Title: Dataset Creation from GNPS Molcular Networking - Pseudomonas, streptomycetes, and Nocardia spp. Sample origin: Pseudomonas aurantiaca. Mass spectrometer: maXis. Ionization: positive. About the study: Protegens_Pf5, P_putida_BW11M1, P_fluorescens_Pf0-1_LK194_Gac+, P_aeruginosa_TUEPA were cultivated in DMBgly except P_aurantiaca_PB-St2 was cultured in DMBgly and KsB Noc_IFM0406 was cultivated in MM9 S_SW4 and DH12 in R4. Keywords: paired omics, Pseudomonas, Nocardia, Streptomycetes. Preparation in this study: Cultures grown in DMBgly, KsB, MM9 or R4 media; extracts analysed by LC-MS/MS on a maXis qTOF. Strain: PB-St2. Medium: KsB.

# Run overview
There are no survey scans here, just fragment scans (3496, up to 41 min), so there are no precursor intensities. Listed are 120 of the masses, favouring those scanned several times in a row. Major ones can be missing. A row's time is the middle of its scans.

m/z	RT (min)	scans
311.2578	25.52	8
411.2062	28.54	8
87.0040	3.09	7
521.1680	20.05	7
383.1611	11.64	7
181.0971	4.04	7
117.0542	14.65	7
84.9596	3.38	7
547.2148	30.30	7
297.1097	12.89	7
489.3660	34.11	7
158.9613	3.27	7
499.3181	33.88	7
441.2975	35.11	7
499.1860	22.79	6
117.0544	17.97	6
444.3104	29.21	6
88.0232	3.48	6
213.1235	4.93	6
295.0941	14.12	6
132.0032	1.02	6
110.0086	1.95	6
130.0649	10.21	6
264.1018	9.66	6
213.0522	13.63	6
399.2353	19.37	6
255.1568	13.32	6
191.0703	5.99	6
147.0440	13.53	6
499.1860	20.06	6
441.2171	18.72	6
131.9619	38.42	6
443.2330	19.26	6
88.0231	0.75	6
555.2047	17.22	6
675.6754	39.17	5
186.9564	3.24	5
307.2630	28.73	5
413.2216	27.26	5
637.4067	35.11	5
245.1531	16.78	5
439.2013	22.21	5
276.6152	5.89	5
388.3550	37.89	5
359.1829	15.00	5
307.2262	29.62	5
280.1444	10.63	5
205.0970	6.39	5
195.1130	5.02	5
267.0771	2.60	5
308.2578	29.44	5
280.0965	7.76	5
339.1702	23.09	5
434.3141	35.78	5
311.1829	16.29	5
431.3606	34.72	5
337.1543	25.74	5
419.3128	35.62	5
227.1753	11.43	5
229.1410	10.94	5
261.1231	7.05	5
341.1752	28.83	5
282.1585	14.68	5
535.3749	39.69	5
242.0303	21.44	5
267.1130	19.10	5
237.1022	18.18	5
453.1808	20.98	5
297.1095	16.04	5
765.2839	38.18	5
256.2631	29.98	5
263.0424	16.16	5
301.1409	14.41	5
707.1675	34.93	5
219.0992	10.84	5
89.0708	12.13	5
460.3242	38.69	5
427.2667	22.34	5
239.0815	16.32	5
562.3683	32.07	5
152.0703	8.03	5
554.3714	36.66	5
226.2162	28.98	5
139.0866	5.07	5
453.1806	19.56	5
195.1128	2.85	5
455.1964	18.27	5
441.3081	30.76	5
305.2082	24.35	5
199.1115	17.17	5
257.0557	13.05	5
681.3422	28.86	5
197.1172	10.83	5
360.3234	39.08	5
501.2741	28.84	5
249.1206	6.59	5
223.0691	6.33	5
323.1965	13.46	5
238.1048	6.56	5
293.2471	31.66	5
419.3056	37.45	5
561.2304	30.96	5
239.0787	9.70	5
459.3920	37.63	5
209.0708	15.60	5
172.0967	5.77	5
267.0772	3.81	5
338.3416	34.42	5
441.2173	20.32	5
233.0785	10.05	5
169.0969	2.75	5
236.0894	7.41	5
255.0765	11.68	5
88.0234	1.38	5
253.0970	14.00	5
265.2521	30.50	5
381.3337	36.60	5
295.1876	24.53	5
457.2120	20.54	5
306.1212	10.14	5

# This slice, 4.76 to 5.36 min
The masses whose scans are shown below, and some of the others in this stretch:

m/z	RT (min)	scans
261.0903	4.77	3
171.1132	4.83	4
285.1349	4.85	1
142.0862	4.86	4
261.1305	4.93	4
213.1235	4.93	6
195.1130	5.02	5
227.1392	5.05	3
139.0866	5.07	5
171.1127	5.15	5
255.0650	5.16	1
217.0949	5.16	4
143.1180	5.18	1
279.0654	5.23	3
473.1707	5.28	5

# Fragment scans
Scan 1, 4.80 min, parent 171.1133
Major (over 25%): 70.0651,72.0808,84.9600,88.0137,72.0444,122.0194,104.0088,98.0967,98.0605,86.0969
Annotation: Likely formula C8H14N2O2 ([M+H]+, ion C8H15N2O2+). (p = 0.96). Class: Carboxylic acids and derivatives.
Peak assignments: 70.0651 C4H8N+ | 72.0444 C3H6NO+ | 72.0808 C4H10N+ | 86.0969 C5H12N+ | 98.0605 C5H8NO+ | 98.0967 C6H12N+

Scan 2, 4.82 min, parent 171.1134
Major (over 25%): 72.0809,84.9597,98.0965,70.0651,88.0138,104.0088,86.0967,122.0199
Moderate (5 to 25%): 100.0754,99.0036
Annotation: Likely formula C8H14N2O2 ([M+H]+, ion C8H15N2O2+). (p = 0.96). Class: Carboxylic acids and derivatives.
Peak assignments: 70.0651 C4H8N+ | 72.0809 C4H10N+ | 86.0967 C5H12N+ | 98.0965 C6H12N+ | 100.0754 C5H10NO+

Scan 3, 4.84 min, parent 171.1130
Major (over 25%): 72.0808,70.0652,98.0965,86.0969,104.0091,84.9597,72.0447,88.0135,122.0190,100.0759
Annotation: Likely formula C8H14N2O2 ([M+H]+, ion C8H15N2O2+). (p = 0.97). Class: Carboxylic acids and derivatives.
Peak assignments: 70.0652 C4H8N+ | 72.0447 C3H6NO+ | 72.0808 C4H10N+ | 86.0969 C5H12N+ | 98.0965 C6H12N+ | 100.0759 C5H10NO+

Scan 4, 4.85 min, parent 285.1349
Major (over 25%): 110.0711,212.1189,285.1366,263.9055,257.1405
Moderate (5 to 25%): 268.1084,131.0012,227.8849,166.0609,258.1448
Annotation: Ion formula probably C15H17N4O2+. A better scan would help confirm this. (p = 0.82).
Candidates, with the chance of each: CYCLO(-HIS-PHE), O=C1NC(Cc2cnc[nH]2)C(=O)NC1Cc1ccccc1 as [M+H]+ (0.36) | Phe-his, NC(Cc1ccccc1)C(=O)NC(Cc1cnc[nH]1)C(=O)O as [M+H-H2O]+ (0.10) | other (0.54)
Peak assignments: 110.0711 C5H8N3+ | 166.0609 C7H8N3O2+ | 212.1189 C13H14N3+ | 257.1405 C14H17N4O+ | 268.1084 C15H14N3O2+ | 285.1366 C15H17N4O2+ precursor

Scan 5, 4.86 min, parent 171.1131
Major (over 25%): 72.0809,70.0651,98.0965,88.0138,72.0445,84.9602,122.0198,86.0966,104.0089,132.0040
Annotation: Likely formula C8H14N2O2 ([M+H]+, ion C8H15N2O2+). (p = 0.97). Class: Carboxylic acids and derivatives.
Peak assignments: 70.0651 C4H8N+ | 72.0445 C3H6NO+ | 72.0809 C4H10N+ | 86.0966 C5H12N+ | 98.0965 C6H12N+

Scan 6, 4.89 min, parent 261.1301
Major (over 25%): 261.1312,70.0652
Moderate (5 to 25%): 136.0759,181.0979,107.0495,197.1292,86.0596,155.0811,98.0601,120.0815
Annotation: Fragments with one fitting formula: 107.0495 C7H7O+, 86.0596 C4H8NO+. No confident formula. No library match.

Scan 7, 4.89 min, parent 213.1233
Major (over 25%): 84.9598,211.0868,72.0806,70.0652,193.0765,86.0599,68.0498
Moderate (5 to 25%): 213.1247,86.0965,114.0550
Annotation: Likely formula C10H16N2O3 ([M+H]+, ion C10H17N2O3+). (p = 0.99). Class: Carboxylic acids and derivatives.
Candidates for C10H16N2O3 [M+H]+, with the chance of each: CC(C)C1NC(=O)C2C(O)CCN2C1=O (0.08) | CC(C)C1NC(=O)C2CC(O)CN2C1=O (0.05) | CC(C)C1N=C(O)C2CCC(O)N2C1=O (in silico) (0.03) | other (0.84)
Peak assignments: 68.0498 C4H6N+ | 70.0652 C4H8N+ | 72.0806 C4H10N+ | 86.0599 C4H8NO+ | 86.0965 C5H12N+ | 114.0550 C5H8NO2+ | 213.1247 C10H17N2O3+ precursor

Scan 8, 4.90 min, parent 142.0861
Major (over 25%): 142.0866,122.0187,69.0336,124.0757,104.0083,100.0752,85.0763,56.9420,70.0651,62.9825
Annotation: Likely formula C7H11NO2 ([M+H]+, ion C7H12NO2+).

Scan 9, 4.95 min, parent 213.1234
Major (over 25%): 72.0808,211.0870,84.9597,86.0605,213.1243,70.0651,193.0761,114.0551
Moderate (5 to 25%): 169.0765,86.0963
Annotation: Likely formula C10H16N2O3 ([M+H]+, ion C10H17N2O3+). (p = 1.00). Class: Carboxylic acids and derivatives.
Candidates for C10H16N2O3 [M+H]+, with the chance of each: CC(C)C1NC(=O)C2C(O)CCN2C1=O (0.08) | CC(C)C1NC(=O)C2CC(O)CN2C1=O (0.05) | CC(C)C1N=C(O)C2CCC(O)N2C1=O (in silico) (0.03) | other (0.84)
Peak assignments: 70.0651 C4H8N+ | 72.0808 C4H10N+ | 86.0605 C4H8NO+ | 86.0963 C5H12N+ | 114.0551 C5H8NO2+ | 213.1243 C10H17N2O3+ precursor

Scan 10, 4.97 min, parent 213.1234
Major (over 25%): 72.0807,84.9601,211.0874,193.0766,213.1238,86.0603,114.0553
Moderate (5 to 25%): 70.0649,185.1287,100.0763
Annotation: Likely formula C10H16N2O3 ([M+H]+, ion C10H17N2O3+). (p = 1.00). Class: Carboxylic acids and derivatives.
Candidates for C10H16N2O3 [M+H]+, with the chance of each: CC(C)C1NC(=O)C2C(O)CCN2C1=O (0.08) | CC(C)C1NC(=O)C2CC(O)CN2C1=O (0.05) | CC(C)C1N=C(O)C2CCC(O)N2C1=O (in silico) (0.03) | other (0.84)
Peak assignments: 70.0649 C4H8N+ | 72.0807 C4H10N+ | 86.0603 C4H8NO+ | 100.0763 C5H10NO+ | 114.0553 C5H8NO2+ | 185.1287 C9H17N2O2+ | 213.1238 C10H17N2O3+ precursor

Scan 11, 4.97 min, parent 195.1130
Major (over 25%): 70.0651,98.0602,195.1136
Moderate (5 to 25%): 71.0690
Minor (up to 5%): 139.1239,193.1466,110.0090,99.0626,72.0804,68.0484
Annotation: Ion formula C10H15N2O2+; adduct and structure open. (p = 1.00).
Peak assignments: 70.0651 C4H8N+ | 98.0602 C5H8NO+ | 139.1239 C8H15N2+ | 195.1136 C10H15N2O2+ precursor

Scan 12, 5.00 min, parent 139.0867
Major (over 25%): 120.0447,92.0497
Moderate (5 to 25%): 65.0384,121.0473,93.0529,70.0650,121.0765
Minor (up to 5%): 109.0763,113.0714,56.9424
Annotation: Likely formula C7H10N2O ([M+H]+, ion C7H11N2O+). (p = 0.96).
Candidates for C7H10N2O [M+H]+, with the chance of each: 2-(3-methylpyrazin-2-yl)ethanol, Cc1nccnc1CCO (0.08) | 2-(6-methylpyrazin-2-yl)ethanol, Cc1cncc(CCO)n1 (0.03) | other (0.89)
Peak assignments: 65.0384 C5H5+ | 70.0650 C4H8N+ | 92.0497 C6H6N+ | 121.0765 C7H9N2+

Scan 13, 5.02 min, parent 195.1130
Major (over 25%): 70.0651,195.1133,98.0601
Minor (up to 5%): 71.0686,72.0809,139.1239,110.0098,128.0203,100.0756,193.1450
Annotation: Ion formula C10H15N2O2+; adduct and structure open. (p = 1.00).
Peak assignments: 70.0651 C4H8N+ | 72.0809 C4H10N+ | 98.0601 C5H8NO+ | 195.1133 C10H15N2O2+ precursor

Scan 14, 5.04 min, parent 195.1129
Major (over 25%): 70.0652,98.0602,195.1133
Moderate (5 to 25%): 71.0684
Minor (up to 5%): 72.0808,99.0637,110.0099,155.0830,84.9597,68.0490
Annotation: Ion formula C10H15N2O2+; adduct and structure open. (p = 1.00).
Peak assignments: 70.0652 C4H8N+ | 72.0808 C4H10N+ | 98.0602 C5H8NO+ | 195.1133 C10H15N2O2+ precursor

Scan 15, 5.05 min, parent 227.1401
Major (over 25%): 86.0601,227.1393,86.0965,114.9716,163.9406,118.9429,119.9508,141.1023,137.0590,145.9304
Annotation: Fragments with one fitting formula: 141.1023 C7H13N2O+, 86.0965 C5H12N+, 86.0601 C4H8NO+. Often a marker: 86.0965 (leucine or isoleucine immonium); isomers are possible. No confident formula. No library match.

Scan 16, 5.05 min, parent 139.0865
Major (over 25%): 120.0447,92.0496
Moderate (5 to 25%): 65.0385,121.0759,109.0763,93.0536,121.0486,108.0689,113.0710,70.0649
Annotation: Likely formula C7H10N2O ([M+H]+, ion C7H11N2O+). (p = 0.97).
Candidates for C7H10N2O [M+H]+, with the chance of each: 2-(3-methylpyrazin-2-yl)ethanol, Cc1nccnc1CCO (0.08) | 2-(6-methylpyrazin-2-yl)ethanol, Cc1cncc(CCO)n1 (0.03) | other (0.89)
Peak assignments: 65.0385 C5H5+ | 70.0649 C4H8N+ | 92.0496 C6H6N+ | 109.0763 C6H9N2+ | 113.0710 C5H9N2O+ | 121.0759 C7H9N2+

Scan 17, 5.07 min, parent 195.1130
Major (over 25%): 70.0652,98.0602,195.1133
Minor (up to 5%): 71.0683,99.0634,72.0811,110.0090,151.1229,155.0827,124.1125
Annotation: Ion formula C10H15N2O2+; adduct and structure open. (p = 1.00).
Peak assignments: 70.0652 C4H8N+ | 98.0602 C5H8NO+ | 195.1133 C10H15N2O2+ precursor

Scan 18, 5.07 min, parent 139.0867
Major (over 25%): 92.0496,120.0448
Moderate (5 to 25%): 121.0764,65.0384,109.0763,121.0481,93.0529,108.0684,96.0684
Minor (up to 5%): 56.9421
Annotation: Likely formula C7H10N2O ([M+H]+, ion C7H11N2O+). (p = 0.97).
Candidates for C7H10N2O [M+H]+, with the chance of each: 2-(3-methylpyrazin-2-yl)ethanol, Cc1nccnc1CCO (0.08) | 2-(6-methylpyrazin-2-yl)ethanol, Cc1cncc(CCO)n1 (0.03) | other (0.89)
Peak assignments: 65.0384 C5H5+ | 92.0496 C6H6N+ | 109.0763 C6H9N2+ | 121.0764 C7H9N2+

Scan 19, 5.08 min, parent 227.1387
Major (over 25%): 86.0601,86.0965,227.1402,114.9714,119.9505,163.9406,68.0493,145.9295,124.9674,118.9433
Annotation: Ion formula C11H19N2O3+; adduct and structure open.

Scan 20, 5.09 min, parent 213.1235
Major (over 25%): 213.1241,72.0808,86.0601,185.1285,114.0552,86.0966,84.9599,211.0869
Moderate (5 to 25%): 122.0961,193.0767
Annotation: Likely formula C10H16N2O3 ([M+H]+, ion C10H17N2O3+). (p = 0.99). Class: Carboxylic acids and derivatives.
Candidates for C10H16N2O3 [M+H]+, with the chance of each: CC(C)C1NC(=O)C2CC(O)CN2C1=O (0.21) | CC(C)C1NC(=O)C2C(O)CCN2C1=O (0.08) | 1-(2-oxopropyl)-3-propan-2-ylpiperazine-2,5-dione, CC(=O)CN1CC(=O)NC(C(C)C)C1=O (0.03) | other (0.68)
Peak assignments: 72.0808 C4H10N+ | 86.0601 C4H8NO+ | 86.0966 C5H12N+ | 114.0552 C5H8NO2+ | 122.0961 C8H12N+ | 185.1285 C9H17N2O2+ | 213.1241 C10H17N2O3+ precursor

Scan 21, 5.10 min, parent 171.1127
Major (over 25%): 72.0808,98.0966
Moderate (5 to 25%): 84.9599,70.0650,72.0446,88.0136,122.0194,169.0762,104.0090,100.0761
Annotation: Likely formula C8H14N2O2 ([M+H]+, ion C8H15N2O2+). (p = 0.97). Class: Carboxylic acids and derivatives.
Candidates for C8H14N2O2 [M+H]+, with the chance of each: 2-methyl-5-propan-2-yl-2,5-dihydropyrazine-3,6-diol, CC1N=C(O)C(C(C)C)N=C1O (0.19) | 2-(2-hydroxyethyl)-4-propan-2-yl-1,4-dihydroimidazol-5-one, CC(C)C1N=C(CCO)NC1=O (0.04) | 3-methyl-6-propylpiperazine-2,5-dione, CCCC1NC(=O)C(C)NC1=O (0.04) | other (0.73)
Peak assignments: 70.0650 C4H8N+ | 72.0446 C3H6NO+ | 72.0808 C4H10N+ | 98.0966 C6H12N+ | 100.0761 C5H10NO+

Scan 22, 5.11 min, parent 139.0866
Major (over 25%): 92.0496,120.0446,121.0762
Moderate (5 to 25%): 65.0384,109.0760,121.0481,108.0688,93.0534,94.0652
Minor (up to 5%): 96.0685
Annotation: Likely formula C7H10N2O ([M+H]+, ion C7H11N2O+). (p = 0.98).
Candidates for C7H10N2O [M+H]+, with the chance of each: 2-(3-methylpyrazin-2-yl)ethanol, Cc1nccnc1CCO (0.08) | 2-(6-methylpyrazin-2-yl)ethanol, Cc1cncc(CCO)n1 (0.03) | other (0.89)
Peak assignments: 65.0384 C5H5+ | 92.0496 C6H6N+ | 94.0652 C6H8N+ | 109.0760 C6H9N2+ | 121.0762 C7H9N2+

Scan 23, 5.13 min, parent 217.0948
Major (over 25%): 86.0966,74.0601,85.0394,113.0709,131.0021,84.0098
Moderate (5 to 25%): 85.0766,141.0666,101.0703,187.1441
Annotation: [M+Na]+ of C10H14N2O2; a weak lead is O=C1C2CCCN2C(=O)C2CCCN12 or something close to it. This ion alone may not settle the call. (p = 0.57).
Peak assignments: 74.0601 C3H8NO+ | 85.0394 C3H5N2O+ | 85.0766 C4H9N2+ | 86.0966 C5H12N+ | 101.0703 C4H9N2O+ | 113.0709 C5H9N2O+ | 141.0666 C6H9N2O2+

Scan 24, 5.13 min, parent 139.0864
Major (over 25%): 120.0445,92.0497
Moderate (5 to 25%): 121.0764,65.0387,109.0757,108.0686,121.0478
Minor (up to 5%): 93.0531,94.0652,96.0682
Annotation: Likely formula C7H10N2O ([M+H]+, ion C7H11N2O+). (p = 0.98).
Candidates for C7H10N2O [M+H]+, with the chance of each: 2-(3-methylpyrazin-2-yl)ethanol, Cc1nccnc1CCO (0.08) | 2-(6-methylpyrazin-2-yl)ethanol, Cc1cncc(CCO)n1 (0.03) | other (0.89)
Peak assignments: 65.0387 C5H5+ | 92.0497 C6H6N+ | 94.0652 C6H8N+ | 109.0757 C6H9N2+ | 121.0764 C7H9N2+

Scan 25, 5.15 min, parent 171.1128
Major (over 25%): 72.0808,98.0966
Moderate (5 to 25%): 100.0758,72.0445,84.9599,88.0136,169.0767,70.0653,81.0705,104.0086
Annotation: Ion formula C8H15N2O2+; adduct and structure open. (p = 1.00). Class: Carboxylic acids and derivatives.
Peak assignments: 70.0653 C4H8N+ | 72.0445 C3H6NO+ | 72.0808 C4H10N+ | 81.0705 C6H9+ | 98.0966 C6H12N+ | 100.0758 C5H10NO+

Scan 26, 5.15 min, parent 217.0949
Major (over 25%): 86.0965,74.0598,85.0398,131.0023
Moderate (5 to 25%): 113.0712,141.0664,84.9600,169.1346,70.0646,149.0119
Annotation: [M+Na]+ of C10H14N2O2; a weak lead is O=C1C2CCCN2C(=O)C2CCCN12 or something close to it. This ion alone may not settle the call. (p = 0.54).
Peak assignments: 70.0646 C4H8N+ | 74.0598 C3H8NO+ | 85.0398 C3H5N2O+ | 86.0965 C5H12N+ | 113.0712 C5H9N2O+ | 141.0664 C6H9N2O2+

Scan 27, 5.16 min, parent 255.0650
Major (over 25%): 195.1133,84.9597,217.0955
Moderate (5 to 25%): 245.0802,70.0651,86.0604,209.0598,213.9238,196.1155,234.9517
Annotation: Mass differences fit CH2O2 to 209.0598. Fragments with one fitting formula: 86.0604 C4H8NO+, 70.0651 C4H8N+. Often a marker: 70.0651 (proline immonium); isomers are possible. No confident formula. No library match.

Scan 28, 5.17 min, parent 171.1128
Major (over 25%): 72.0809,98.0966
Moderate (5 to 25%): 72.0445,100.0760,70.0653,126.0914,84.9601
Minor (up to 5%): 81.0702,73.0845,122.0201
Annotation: Ion formula C8H15N2O2+; adduct and structure open. (p = 1.00). Class: Carboxylic acids and derivatives.
Peak assignments: 70.0653 C4H8N+ | 72.0445 C3H6NO+ | 72.0809 C4H10N+ | 81.0702 C6H9+ | 98.0966 C6H12N+ | 100.0760 C5H10NO+ | 126.0914 C7H12NO+

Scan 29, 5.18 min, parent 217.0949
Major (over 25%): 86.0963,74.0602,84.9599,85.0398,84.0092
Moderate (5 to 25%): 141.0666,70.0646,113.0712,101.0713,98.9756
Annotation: Ion formula probably C10H14N2NaO2+. This ion alone may not settle the call. (p = 0.76).
Peak assignments: 70.0646 C4H8N+ | 74.0602 C3H8NO+ | 84.0092 C3H2NO2+ | 85.0398 C3H5N2O+ | 86.0963 C5H12N+ | 101.0713 C4H9N2O+ | 113.0712 C5H9N2O+ | 141.0666 C6H9N2O2+

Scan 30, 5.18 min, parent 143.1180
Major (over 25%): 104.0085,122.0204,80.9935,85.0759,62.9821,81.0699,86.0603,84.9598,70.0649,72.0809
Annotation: Ion formula probably C7H15N2O+. Some main peaks are unassigned, so the spectrum may be mixed.

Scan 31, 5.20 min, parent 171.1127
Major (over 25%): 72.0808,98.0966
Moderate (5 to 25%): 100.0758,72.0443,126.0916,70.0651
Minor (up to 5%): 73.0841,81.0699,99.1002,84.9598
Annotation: Ion formula C8H15N2O2+; adduct and structure open. (p = 1.00). Class: Carboxylic acids and derivatives.
Peak assignments: 70.0651 C4H8N+ | 72.0443 C3H6NO+ | 72.0808 C4H10N+ | 81.0699 C6H9+ | 98.0966 C6H12N+ | 100.0758 C5H10NO+ | 126.0916 C7H12NO+

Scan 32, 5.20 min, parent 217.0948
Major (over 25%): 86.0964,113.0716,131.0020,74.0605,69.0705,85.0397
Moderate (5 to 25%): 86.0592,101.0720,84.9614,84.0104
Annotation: Likely formula C10H14N2O2 ([M+Na]+, ion C10H14N2NaO2+). This ion alone may not settle the call. (p = 0.73).
Peak assignments: 69.0705 C5H9+ | 74.0605 C3H8NO+ | 85.0397 C3H5N2O+ | 86.0964 C5H12N+ | 101.0720 C4H9N2O+ | 113.0716 C5H9N2O+

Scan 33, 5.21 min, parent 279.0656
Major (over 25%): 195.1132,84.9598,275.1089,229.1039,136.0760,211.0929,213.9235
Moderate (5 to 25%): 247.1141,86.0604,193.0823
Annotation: Fragments with one fitting formula: 136.0760 C8H10NO+, 86.0604 C4H8NO+. Often a marker: 136.0760 (tyrosine immonium); isomers are possible. No confident formula. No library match.

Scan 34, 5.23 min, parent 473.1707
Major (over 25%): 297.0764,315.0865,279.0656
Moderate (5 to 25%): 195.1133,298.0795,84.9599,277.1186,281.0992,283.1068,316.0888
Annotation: Tentative formulas, best first: C22H30N2NaO6S+, score 0.09. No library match.

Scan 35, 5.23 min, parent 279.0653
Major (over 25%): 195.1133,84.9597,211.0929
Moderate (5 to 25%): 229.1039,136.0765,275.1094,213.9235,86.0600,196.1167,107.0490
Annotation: Fragments with one fitting formula: 136.0765 C8H10NO+, 86.0600 C4H8NO+. Often a marker: 136.0765 (tyrosine immonium); isomers are possible. No confident formula. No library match.

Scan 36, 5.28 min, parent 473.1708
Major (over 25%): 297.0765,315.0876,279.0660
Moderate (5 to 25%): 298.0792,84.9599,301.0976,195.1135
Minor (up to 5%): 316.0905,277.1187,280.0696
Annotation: Tentative formulas, best first: C22H30N2NaO6S+, score 0.18. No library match.

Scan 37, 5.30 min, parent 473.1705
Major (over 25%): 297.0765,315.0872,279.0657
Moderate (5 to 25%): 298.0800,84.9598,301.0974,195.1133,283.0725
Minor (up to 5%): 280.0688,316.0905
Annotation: Tentative formulas, best first: C22H30N2NaO6S+, score 0.12. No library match.

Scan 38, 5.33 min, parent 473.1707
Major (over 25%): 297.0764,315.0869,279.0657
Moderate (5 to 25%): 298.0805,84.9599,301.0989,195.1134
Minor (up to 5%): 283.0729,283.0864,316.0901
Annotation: Tentative formulas, best first: C22H30N2NaO6S+, score 0.15. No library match.

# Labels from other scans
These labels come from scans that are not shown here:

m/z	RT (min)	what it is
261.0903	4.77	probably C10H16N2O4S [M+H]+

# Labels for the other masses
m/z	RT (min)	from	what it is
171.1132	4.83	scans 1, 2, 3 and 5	probably C8H14N2O2 [M+H]+
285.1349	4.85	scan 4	tentatively C15H17N4O2+
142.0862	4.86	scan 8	probably C7H11NO2 [M+H]+
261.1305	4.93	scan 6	unknown
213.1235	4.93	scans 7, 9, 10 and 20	probably C10H16N2O3 [M+H]+
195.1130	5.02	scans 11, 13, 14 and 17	C10H15N2O2+
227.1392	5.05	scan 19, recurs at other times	probably C11H19N2O3+ (perhaps background, or a peak's tail)
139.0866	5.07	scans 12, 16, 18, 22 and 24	probably C7H10N2O [M+H]+
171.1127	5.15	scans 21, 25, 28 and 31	probably C8H14N2O2 [M+H]+
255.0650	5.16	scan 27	unknown
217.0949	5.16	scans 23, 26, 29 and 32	tentatively O=C1C2CCCN2C(=O)C2CCCN12 or an isomer, C10H14N2O2 [M+Na]+
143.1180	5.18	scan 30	tentatively C7H15N2O+ (the spectrum may be mixed)
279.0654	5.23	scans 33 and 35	unknown
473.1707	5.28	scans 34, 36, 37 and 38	unknown